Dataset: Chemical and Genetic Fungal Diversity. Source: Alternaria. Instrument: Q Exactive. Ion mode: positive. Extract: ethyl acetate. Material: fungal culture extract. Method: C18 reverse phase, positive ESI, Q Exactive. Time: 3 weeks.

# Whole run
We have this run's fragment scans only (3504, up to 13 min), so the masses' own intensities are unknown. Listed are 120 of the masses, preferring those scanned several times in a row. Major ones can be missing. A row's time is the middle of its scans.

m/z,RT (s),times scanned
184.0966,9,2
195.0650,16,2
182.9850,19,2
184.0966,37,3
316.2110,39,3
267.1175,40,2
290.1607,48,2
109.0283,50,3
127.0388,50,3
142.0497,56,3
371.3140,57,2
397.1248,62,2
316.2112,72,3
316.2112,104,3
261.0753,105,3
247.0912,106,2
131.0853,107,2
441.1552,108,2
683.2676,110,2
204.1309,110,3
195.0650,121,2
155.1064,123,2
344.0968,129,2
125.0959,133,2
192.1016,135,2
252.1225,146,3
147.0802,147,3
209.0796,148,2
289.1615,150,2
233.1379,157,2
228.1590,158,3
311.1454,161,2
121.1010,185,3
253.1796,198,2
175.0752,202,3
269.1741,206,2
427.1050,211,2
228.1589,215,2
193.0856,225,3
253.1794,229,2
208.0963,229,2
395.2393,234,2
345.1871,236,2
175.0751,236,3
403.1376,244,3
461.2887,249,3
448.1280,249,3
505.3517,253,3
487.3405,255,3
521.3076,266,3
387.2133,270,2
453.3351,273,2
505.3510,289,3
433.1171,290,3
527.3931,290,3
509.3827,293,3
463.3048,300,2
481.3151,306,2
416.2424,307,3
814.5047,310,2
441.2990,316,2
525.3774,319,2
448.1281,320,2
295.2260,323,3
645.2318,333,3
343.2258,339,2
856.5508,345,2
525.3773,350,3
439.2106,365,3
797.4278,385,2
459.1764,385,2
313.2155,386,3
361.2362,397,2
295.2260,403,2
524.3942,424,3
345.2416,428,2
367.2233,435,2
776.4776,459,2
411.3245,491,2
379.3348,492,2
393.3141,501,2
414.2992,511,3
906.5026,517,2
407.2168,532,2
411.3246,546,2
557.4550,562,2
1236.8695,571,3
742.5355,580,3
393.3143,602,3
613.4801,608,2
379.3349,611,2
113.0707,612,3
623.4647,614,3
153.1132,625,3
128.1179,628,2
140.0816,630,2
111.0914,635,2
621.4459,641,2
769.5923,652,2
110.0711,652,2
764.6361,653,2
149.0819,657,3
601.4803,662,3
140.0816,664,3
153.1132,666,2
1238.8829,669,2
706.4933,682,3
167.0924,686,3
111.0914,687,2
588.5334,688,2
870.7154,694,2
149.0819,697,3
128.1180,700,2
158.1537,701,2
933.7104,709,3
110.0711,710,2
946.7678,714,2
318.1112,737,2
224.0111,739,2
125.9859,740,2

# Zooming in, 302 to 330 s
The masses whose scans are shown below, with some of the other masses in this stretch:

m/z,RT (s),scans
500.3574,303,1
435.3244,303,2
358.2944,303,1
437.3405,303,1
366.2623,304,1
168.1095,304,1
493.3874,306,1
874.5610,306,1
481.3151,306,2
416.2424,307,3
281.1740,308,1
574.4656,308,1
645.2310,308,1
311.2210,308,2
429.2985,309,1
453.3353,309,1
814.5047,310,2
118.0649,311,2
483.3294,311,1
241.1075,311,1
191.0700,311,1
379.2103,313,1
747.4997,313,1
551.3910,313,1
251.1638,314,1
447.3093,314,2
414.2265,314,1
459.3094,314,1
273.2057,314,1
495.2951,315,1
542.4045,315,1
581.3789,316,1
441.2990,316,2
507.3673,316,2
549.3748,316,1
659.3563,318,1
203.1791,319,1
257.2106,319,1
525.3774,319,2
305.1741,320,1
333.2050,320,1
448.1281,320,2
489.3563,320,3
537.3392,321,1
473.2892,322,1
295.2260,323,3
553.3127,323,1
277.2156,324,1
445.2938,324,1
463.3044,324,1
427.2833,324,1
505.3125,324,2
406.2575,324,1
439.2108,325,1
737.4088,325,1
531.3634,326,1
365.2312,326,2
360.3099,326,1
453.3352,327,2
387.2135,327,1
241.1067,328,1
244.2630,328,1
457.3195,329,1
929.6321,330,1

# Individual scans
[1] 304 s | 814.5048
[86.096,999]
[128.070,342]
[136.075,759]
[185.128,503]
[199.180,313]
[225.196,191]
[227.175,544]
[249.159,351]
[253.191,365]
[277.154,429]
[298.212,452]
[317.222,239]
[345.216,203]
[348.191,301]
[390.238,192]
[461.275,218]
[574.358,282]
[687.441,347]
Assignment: By mass alone: 136.075 C8H10NO+, 128.070 C6H10NO2+, 86.096 C5H12N+. Often a marker: 136.075 (tyrosine immonium), 86.096 (leucine or isoleucine immonium); isomers are possible. No formula scored well. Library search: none.

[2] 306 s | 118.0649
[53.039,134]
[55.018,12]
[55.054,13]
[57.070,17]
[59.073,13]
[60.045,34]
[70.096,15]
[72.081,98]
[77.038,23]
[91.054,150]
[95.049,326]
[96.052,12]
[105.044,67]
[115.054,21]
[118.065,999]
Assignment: Ion formula C8H8N+; adduct and structure open. This scan alone may not settle the call.

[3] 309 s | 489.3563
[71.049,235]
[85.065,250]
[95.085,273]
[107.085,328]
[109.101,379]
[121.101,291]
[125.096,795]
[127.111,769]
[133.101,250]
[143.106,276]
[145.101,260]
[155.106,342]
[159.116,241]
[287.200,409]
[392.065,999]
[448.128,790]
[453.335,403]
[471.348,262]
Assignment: Ion formula C30H49O5+; adduct and structure open. (p = 0.99).
Peaks:
71.049 C4H7O+
85.065 C5H9O+
95.085 C7H11+
107.085 C8H11+
109.101 C8H13+
125.096 C8H13O+
127.111 C8H15O+
133.101 C10H13+
143.106 C8H15O2+
145.101 C11H13+
155.106 C9H15O2+
159.116 C12H15+
287.200 C19H27O2+
453.335 C30H45O3+ (2 H2O lost)

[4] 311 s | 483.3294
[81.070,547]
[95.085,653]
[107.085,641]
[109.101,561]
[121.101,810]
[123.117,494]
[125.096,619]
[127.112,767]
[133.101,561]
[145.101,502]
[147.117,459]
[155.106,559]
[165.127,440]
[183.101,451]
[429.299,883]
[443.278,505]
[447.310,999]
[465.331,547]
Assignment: Best ion formula, uncertain: C27H47O7+. This ion alone may not settle the call. (p = 0.52).
Peaks:
81.070 C6H9+
95.085 C7H11+
107.085 C8H11+
109.101 C8H13+
123.117 C9H15+
125.096 C8H13O+
127.112 C8H15O+
133.101 C10H13+
145.101 C11H13+
147.117 C11H15+
155.106 C9H15O2+
165.127 C11H17O+
183.101 C10H15O3+
429.299 C27H41O4+ (3 H2O lost)
447.310 C27H43O5+ (2 H2O lost)

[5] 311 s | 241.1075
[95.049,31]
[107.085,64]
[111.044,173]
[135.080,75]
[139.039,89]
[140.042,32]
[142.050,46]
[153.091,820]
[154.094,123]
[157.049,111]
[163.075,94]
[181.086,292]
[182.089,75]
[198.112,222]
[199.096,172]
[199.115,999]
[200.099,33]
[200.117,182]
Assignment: Likely formula C12H16O5 ([M+H]+, ion C12H17O5+). (p = 0.89).
Peaks:
107.085 C8H11+
111.044 C6H7O2+
135.080 C9H11O+
139.039 C7H7O3+
153.091 C9H13O2+ (C3H4O3 lost)
157.049 C7H9O4+ (C5H8O lost)
163.075 C10H11O2+ (C2H6O3 lost)
181.086 C10H13O3+ (C2H4O2 lost)
199.096 C10H15O4+ (C2H2O lost)

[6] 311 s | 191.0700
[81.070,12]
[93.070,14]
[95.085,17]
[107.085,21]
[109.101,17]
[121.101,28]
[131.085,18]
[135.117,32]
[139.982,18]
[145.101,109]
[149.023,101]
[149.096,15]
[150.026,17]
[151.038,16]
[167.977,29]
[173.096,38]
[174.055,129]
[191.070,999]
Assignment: Ion formula C11H11O3+; adduct and structure open. Possibly formed in the source.

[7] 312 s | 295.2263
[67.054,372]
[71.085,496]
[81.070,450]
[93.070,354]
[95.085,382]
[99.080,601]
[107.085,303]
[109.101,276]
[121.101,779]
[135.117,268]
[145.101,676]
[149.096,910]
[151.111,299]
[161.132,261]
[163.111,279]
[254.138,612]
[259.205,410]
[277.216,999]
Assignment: Precursor loses H2O to 277.216, 2 H2O to 259.205. By mass alone: 163.111 C11H15O+, 161.132 C12H17+, 151.111 C10H15O+, 149.096 C10H13O+, 135.117 C10H15+, 109.101 C8H13+, 107.085 C8H11+, 99.080 C6H11O+, 95.085 C7H11+, 93.070 C7H9+, 81.070 C6H9+, 71.085 C5H11+, 67.054 C5H7+. No formula scored well. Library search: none.

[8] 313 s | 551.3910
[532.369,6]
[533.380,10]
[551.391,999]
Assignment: Best ion formula, uncertain: C30H56NaO7+. This scan alone may not settle the call. (p = 0.86).
Peaks:
533.380 C30H54NaO6+ (H2O lost)
551.391 C30H56NaO7+ (precursor)
Structure candidates for C30H56O7 [M+Na]+, most likely first:
Cryptocaryol A, CCCCCCCCCCCCCCCC(O)CC(O)CC(O)CC(O)CC(O)CC1CC=CC(=O)O1: 0.12
none of these: 0.88

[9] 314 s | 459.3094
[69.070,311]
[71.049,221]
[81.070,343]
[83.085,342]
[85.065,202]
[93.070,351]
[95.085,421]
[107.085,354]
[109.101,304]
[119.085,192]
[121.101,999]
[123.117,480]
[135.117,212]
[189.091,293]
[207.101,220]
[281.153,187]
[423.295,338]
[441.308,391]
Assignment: By mass alone: 135.117 C10H15+, 123.117 C9H15+, 119.085 C9H11+, 109.101 C8H13+, 107.085 C8H11+, 95.085 C7H11+, 93.070 C7H9+, 85.065 C5H9O+, 83.085 C6H11+, 81.070 C6H9+, 71.049 C4H7O+, 69.070 C5H9+. No formula scored well. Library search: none.

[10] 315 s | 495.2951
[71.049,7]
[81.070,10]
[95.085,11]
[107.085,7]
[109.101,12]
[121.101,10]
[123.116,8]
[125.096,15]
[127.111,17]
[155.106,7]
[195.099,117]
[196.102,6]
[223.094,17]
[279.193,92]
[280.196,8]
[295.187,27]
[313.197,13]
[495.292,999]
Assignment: By mass alone: 155.106 C9H15O2+, 127.111 C8H15O+, 125.096 C8H13O+, 123.116 C9H15+, 109.101 C8H13+, 107.085 C8H11+, 95.085 C7H11+, 81.070 C6H9+, 71.049 C4H7O+. No formula scored well. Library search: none.

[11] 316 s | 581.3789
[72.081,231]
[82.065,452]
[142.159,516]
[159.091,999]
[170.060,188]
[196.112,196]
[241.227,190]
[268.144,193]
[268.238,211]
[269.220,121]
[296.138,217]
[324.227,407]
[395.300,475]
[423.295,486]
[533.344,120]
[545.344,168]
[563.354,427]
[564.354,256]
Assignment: Precursor loses NH3 to 564.354. By mass alone: 159.091 C10H11N2+, 142.159 C9H20N+, 82.065 C5H8N+, 72.081 C4H10N+. Often a marker: 159.091 (tryptophan immonium); isomers are possible. Formula candidates: C32H49N6O4+, score 0.18. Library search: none.

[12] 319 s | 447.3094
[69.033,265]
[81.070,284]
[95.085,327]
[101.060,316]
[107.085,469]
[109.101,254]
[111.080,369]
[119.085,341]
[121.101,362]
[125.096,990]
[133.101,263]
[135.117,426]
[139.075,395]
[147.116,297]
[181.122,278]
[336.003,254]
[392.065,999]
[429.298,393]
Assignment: Best ion formula, uncertain: C27H43O5+. (p = 0.86).
Peaks:
69.033 C4H5O+
81.070 C6H9+
95.085 C7H11+
101.060 C5H9O2+
107.085 C8H11+
109.101 C8H13+
111.080 C7H11O+
119.085 C9H11+
125.096 C8H13O+
133.101 C10H13+
135.117 C10H15+
139.075 C8H11O2+
147.116 C11H15+
181.122 C11H17O2+
429.298 C27H41O4+ (H2O lost)

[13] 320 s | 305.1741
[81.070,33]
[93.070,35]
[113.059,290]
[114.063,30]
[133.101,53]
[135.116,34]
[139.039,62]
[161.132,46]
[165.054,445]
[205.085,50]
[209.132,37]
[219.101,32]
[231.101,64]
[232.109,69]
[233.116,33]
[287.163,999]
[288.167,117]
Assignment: Ion formula C18H25O4+; adduct and structure open. (p = 1.00).
Peaks:
113.059 C6H9O2+
133.101 C10H13+
139.039 C7H7O3+
161.132 C12H17+
165.054 C9H9O3+
205.085 C12H13O3+
231.101 C14H15O3+ (C4H10O lost)
287.163 C18H23O3+ (H2O lost)

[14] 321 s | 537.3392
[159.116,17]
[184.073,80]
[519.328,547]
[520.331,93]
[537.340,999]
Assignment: No formula scored well. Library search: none.

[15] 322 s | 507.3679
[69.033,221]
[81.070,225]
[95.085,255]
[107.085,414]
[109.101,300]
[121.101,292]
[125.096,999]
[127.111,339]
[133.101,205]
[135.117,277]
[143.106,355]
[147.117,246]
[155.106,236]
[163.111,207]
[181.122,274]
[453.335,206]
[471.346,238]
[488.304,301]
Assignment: Likely formula C30H50O6 ([M+H]+, ion C30H51O6+). (p = 0.76).
Peaks:
69.033 C4H5O+
81.070 C6H9+
95.085 C7H11+
107.085 C8H11+
109.101 C8H13+
125.096 C8H13O+
127.111 C8H15O+
133.101 C10H13+
135.117 C10H15+
143.106 C8H15O2+
147.117 C11H15+
155.106 C9H15O2+
163.111 C11H15O+
181.122 C11H17O2+
453.335 C30H45O3+ (3 H2O lost)
471.346 C30H47O4+ (2 H2O lost)

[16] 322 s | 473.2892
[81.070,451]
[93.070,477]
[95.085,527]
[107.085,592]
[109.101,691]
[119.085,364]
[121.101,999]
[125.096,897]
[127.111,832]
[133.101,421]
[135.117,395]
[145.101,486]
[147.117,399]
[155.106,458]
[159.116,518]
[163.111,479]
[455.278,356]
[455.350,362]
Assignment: Ion formula C28H41O6+; adduct and structure open. (p = 0.99).
Peaks:
81.070 C6H9+
93.070 C7H9+
95.085 C7H11+
107.085 C8H11+
109.101 C8H13+
119.085 C9H11+
125.096 C8H13O+
127.111 C8H15O+
133.101 C10H13+
135.117 C10H15+
145.101 C11H13+
147.117 C11H15+
155.106 C9H15O2+
159.116 C12H15+
163.111 C11H15O+
455.278 C28H39O5+ (H2O lost)

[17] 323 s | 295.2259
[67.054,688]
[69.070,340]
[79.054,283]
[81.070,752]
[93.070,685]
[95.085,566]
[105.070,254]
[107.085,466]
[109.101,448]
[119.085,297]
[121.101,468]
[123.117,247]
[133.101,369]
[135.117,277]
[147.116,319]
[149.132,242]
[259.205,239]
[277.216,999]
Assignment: Ion formula C18H31O3+; adduct and structure open. (p = 1.00).
Peaks:
67.054 C5H7+
69.070 C5H9+
79.054 C6H7+
81.070 C6H9+
93.070 C7H9+
95.085 C7H11+
105.070 C8H9+
107.085 C8H11+
109.101 C8H13+
119.085 C9H11+
123.117 C9H15+
133.101 C10H13+
135.117 C10H15+
147.116 C11H15+
149.132 C11H17+
259.205 C18H27O+ (2 H2O lost)
277.216 C18H29O2+ (H2O lost)

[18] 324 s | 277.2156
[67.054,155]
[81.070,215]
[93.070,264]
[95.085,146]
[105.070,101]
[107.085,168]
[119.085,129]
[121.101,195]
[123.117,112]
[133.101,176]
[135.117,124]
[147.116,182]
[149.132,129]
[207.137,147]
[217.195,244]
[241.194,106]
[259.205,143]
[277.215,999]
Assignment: Ion formula C18H29O2+; adduct and structure open. (p = 1.00).
Peaks:
67.054 C5H7+
81.070 C6H9+
93.070 C7H9+
95.085 C7H11+
105.070 C8H9+
107.085 C8H11+
119.085 C9H11+
123.117 C9H15+
133.101 C10H13+
135.117 C10H15+
147.116 C11H15+
149.132 C11H17+
207.137 C13H19O2+ (C5H10 lost)
217.195 C16H25+ (C2H4O2 lost)
241.194 C18H25+ (2 H2O lost)
259.205 C18H27O+ (H2O lost)
277.215 C18H29O2+ (precursor)

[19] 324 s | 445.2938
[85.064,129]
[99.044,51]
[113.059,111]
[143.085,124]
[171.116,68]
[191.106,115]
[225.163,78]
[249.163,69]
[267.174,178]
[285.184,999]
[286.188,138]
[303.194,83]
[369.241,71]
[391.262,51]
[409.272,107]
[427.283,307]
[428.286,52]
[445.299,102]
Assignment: Ion formula C27H41O5+; adduct and structure open. (p = 1.00). Class: Steroids and steroid derivatives.
Peaks:
85.064 C5H9O+
99.044 C5H7O2+
113.059 C6H9O2+
143.085 C11H11+
171.116 C13H15+
191.106 C12H15O2+
225.163 C17H21+
267.174 C19H23O+
285.184 C19H25O2+
303.194 C19H27O3+
369.241 C24H33O3+ (C3H8O2 lost)
391.262 C27H35O2+ (3 H2O lost)
409.272 C27H37O3+ (2 H2O lost)
427.283 C27H39O4+ (H2O lost)
445.299 C27H41O5+ (precursor)

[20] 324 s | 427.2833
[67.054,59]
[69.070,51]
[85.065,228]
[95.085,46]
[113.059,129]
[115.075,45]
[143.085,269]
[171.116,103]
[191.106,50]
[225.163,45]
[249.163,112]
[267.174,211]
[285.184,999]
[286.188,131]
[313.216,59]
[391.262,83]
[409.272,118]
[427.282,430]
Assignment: Ion formula C27H39O4+; adduct and structure open. (p = 1.00).
Peaks:
67.054 C5H7+
69.070 C5H9+
85.065 C5H9O+
95.085 C7H11+
113.059 C6H9O2+
115.075 C6H11O2+
143.085 C11H11+
171.116 C13H15+
191.106 C12H15O2+
225.163 C17H21+
249.163 C19H21+
267.174 C19H23O+
285.184 C19H25O2+
313.216 C21H29O2+
391.262 C27H35O2+ (2 H2O lost)
409.272 C27H37O3+ (H2O lost)
427.282 C27H39O4+ (precursor)

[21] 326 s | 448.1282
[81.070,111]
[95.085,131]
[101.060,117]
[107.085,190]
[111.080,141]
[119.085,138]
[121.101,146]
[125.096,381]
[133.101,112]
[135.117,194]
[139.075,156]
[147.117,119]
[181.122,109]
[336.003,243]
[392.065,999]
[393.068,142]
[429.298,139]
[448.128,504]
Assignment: Precursor loses C4H8 to 392.065. By mass alone: 147.117 C11H15+, 139.075 C8H11O2+, 135.117 C10H15+, 133.101 C10H13+, 125.096 C8H13O+, 119.085 C9H11+, 111.080 C7H11O+, 107.085 C8H11+, 101.060 C5H9O2+, 95.085 C7H11+, 81.070 C6H9+. Formula candidates: C27H18N3O4+, score 0.42. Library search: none.

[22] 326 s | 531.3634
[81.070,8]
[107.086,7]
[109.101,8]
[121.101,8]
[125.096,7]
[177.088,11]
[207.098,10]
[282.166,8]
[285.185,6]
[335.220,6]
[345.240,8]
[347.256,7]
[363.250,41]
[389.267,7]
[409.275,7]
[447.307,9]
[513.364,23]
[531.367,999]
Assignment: Likely formula C30H52O6 ([M+Na]+, ion C30H52NaO6+). (p = 0.87).
Peaks:
81.070 C6H9+
107.086 C8H11+
109.101 C8H13+
125.096 C8H13O+
177.088 C9H14NaO2+
207.098 C10H16NaO3+
285.185 C19H25O2+
335.220 C20H31O4+
345.240 C20H34NaO3+
347.256 C20H36NaO3+
363.250 C20H36NaO4+
389.267 C24H37O4+
447.307 C25H44NaO5+ (C5H8O lost)
531.367 C30H52NaO6+ (precursor)

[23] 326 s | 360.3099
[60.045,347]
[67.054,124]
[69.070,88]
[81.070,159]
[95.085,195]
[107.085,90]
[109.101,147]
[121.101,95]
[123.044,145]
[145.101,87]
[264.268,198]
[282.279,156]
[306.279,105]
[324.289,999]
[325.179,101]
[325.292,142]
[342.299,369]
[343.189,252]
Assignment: Ion formula C20H42NO4+; adduct and structure open. (p = 1.00).
Peaks:
60.045 C2H6NO+
67.054 C5H7+
69.070 C5H9+
81.070 C6H9+
95.085 C7H11+
107.085 C8H11+
109.101 C8H13+
123.044 C7H7O2+
145.101 C11H13+
264.268 C18H34N+
282.279 C18H36NO+ (C2H6O3 lost)
306.279 C20H36NO+ (3 H2O lost)
324.289 C20H38NO2+ (2 H2O lost)
342.299 C20H40NO3+ (H2O lost)

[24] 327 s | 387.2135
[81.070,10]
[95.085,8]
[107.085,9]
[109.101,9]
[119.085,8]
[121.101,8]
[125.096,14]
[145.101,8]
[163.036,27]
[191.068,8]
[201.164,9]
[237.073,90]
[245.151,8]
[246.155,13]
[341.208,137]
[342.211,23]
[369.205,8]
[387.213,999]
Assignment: Likely formula C21H32O5 ([M+Na]+, ion C21H32NaO5+). (p = 0.93).
Peaks:
81.070 C6H9+
95.085 C7H11+
107.085 C8H11+
109.101 C8H13+
119.085 C9H11+
125.096 C8H13O+
145.101 C11H13+
163.036 C7H8NaO3+
191.068 C9H12NaO3+
201.164 C15H21+
237.073 C10H14NaO5+
245.151 C14H22NaO2+
341.208 C20H30NaO3+ (CH2O2 lost)
387.213 C21H32NaO5+ (precursor)

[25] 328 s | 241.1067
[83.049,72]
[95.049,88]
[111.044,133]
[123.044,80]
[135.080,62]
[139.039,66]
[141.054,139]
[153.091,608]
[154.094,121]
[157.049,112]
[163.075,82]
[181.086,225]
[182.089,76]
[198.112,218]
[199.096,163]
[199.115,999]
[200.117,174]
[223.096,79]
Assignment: Likely formula C12H16O5 ([M+H]+, ion C12H17O5+). Some main peaks are unassigned, so the spectrum may be mixed.

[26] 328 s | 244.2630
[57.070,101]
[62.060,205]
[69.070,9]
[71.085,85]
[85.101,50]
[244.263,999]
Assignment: Ion formula C15H34NO+; adduct and structure open. (p = 1.00).
Peaks:
57.070 C4H9+
62.060 C2H8NO+
69.070 C5H9+
71.085 C5H11+
85.101 C6H13+
244.263 C15H34NO+ (precursor)

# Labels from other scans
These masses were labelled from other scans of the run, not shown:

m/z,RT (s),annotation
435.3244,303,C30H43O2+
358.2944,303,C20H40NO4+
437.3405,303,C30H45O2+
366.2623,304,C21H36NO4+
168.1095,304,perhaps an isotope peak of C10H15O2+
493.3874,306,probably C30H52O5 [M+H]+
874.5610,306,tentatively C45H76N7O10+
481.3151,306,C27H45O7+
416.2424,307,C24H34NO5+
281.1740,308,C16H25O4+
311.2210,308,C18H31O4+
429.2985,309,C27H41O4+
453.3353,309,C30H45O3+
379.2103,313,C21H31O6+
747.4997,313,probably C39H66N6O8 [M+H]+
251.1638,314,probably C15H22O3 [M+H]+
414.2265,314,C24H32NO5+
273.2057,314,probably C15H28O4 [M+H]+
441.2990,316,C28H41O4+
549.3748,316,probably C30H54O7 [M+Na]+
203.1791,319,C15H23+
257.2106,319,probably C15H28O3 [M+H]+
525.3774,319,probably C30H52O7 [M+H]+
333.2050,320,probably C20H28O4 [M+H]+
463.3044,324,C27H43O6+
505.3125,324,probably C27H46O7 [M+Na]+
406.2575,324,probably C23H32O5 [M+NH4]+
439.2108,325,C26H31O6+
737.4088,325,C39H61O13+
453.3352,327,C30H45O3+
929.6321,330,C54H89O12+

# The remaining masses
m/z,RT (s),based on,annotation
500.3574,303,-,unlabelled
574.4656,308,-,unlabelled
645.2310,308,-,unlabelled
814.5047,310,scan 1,unlabelled
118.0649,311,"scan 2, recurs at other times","probably C8H8N+ (perhaps background, or a peak's tail)"
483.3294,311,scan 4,tentatively C27H47O7+
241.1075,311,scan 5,probably C12H16O5 [M+H]+
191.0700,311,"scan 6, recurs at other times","probably C11H11O3+ (perhaps background, or a peak's tail)"
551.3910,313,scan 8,tentatively C30H56NaO7+
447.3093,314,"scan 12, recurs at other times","tentatively C27H43O5+ (perhaps background, or a peak's tail)"
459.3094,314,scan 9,unlabelled
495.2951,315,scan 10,unlabelled
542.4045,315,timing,probably [M+NH4]+ of the molecule that gives 525.3774 (C30H52O7)
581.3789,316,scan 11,unlabelled
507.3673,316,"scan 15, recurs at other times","probably C30H50O6 [M+H]+ (perhaps background, or a peak's tail)"
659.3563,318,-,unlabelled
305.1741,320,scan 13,C18H25O4+
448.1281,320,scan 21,unlabelled
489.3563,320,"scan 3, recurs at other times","C30H49O5+ (perhaps background, or a peak's tail)"
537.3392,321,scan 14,unlabelled
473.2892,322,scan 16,C28H41O6+
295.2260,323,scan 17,C18H31O3+
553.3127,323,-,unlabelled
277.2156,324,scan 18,C18H29O2+
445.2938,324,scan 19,C27H41O5+
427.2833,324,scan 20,C27H39O4+
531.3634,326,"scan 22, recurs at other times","probably C30H52O6 [M+Na]+ (perhaps background, or a peak's tail)"
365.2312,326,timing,probably [M+H]+ of the molecule that gives 387.2135 (C21H32O5)
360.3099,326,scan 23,C20H42NO4+
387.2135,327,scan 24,probably C21H32O5 [M+Na]+
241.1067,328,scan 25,probably C12H16O5 [M+H]+ (the spectrum may be mixed)
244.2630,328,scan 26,C15H34NO+
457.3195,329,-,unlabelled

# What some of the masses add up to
- At 319 s, 2 masses probably come from one molecule, C30H52O7: 525.3774 [M+H]+ and 542.4045 [M+NH4]+.
- At 327 s, 2 masses probably come from one molecule, C21H32O5: 387.2135 [M+Na]+ and 365.2312 [M+H]+.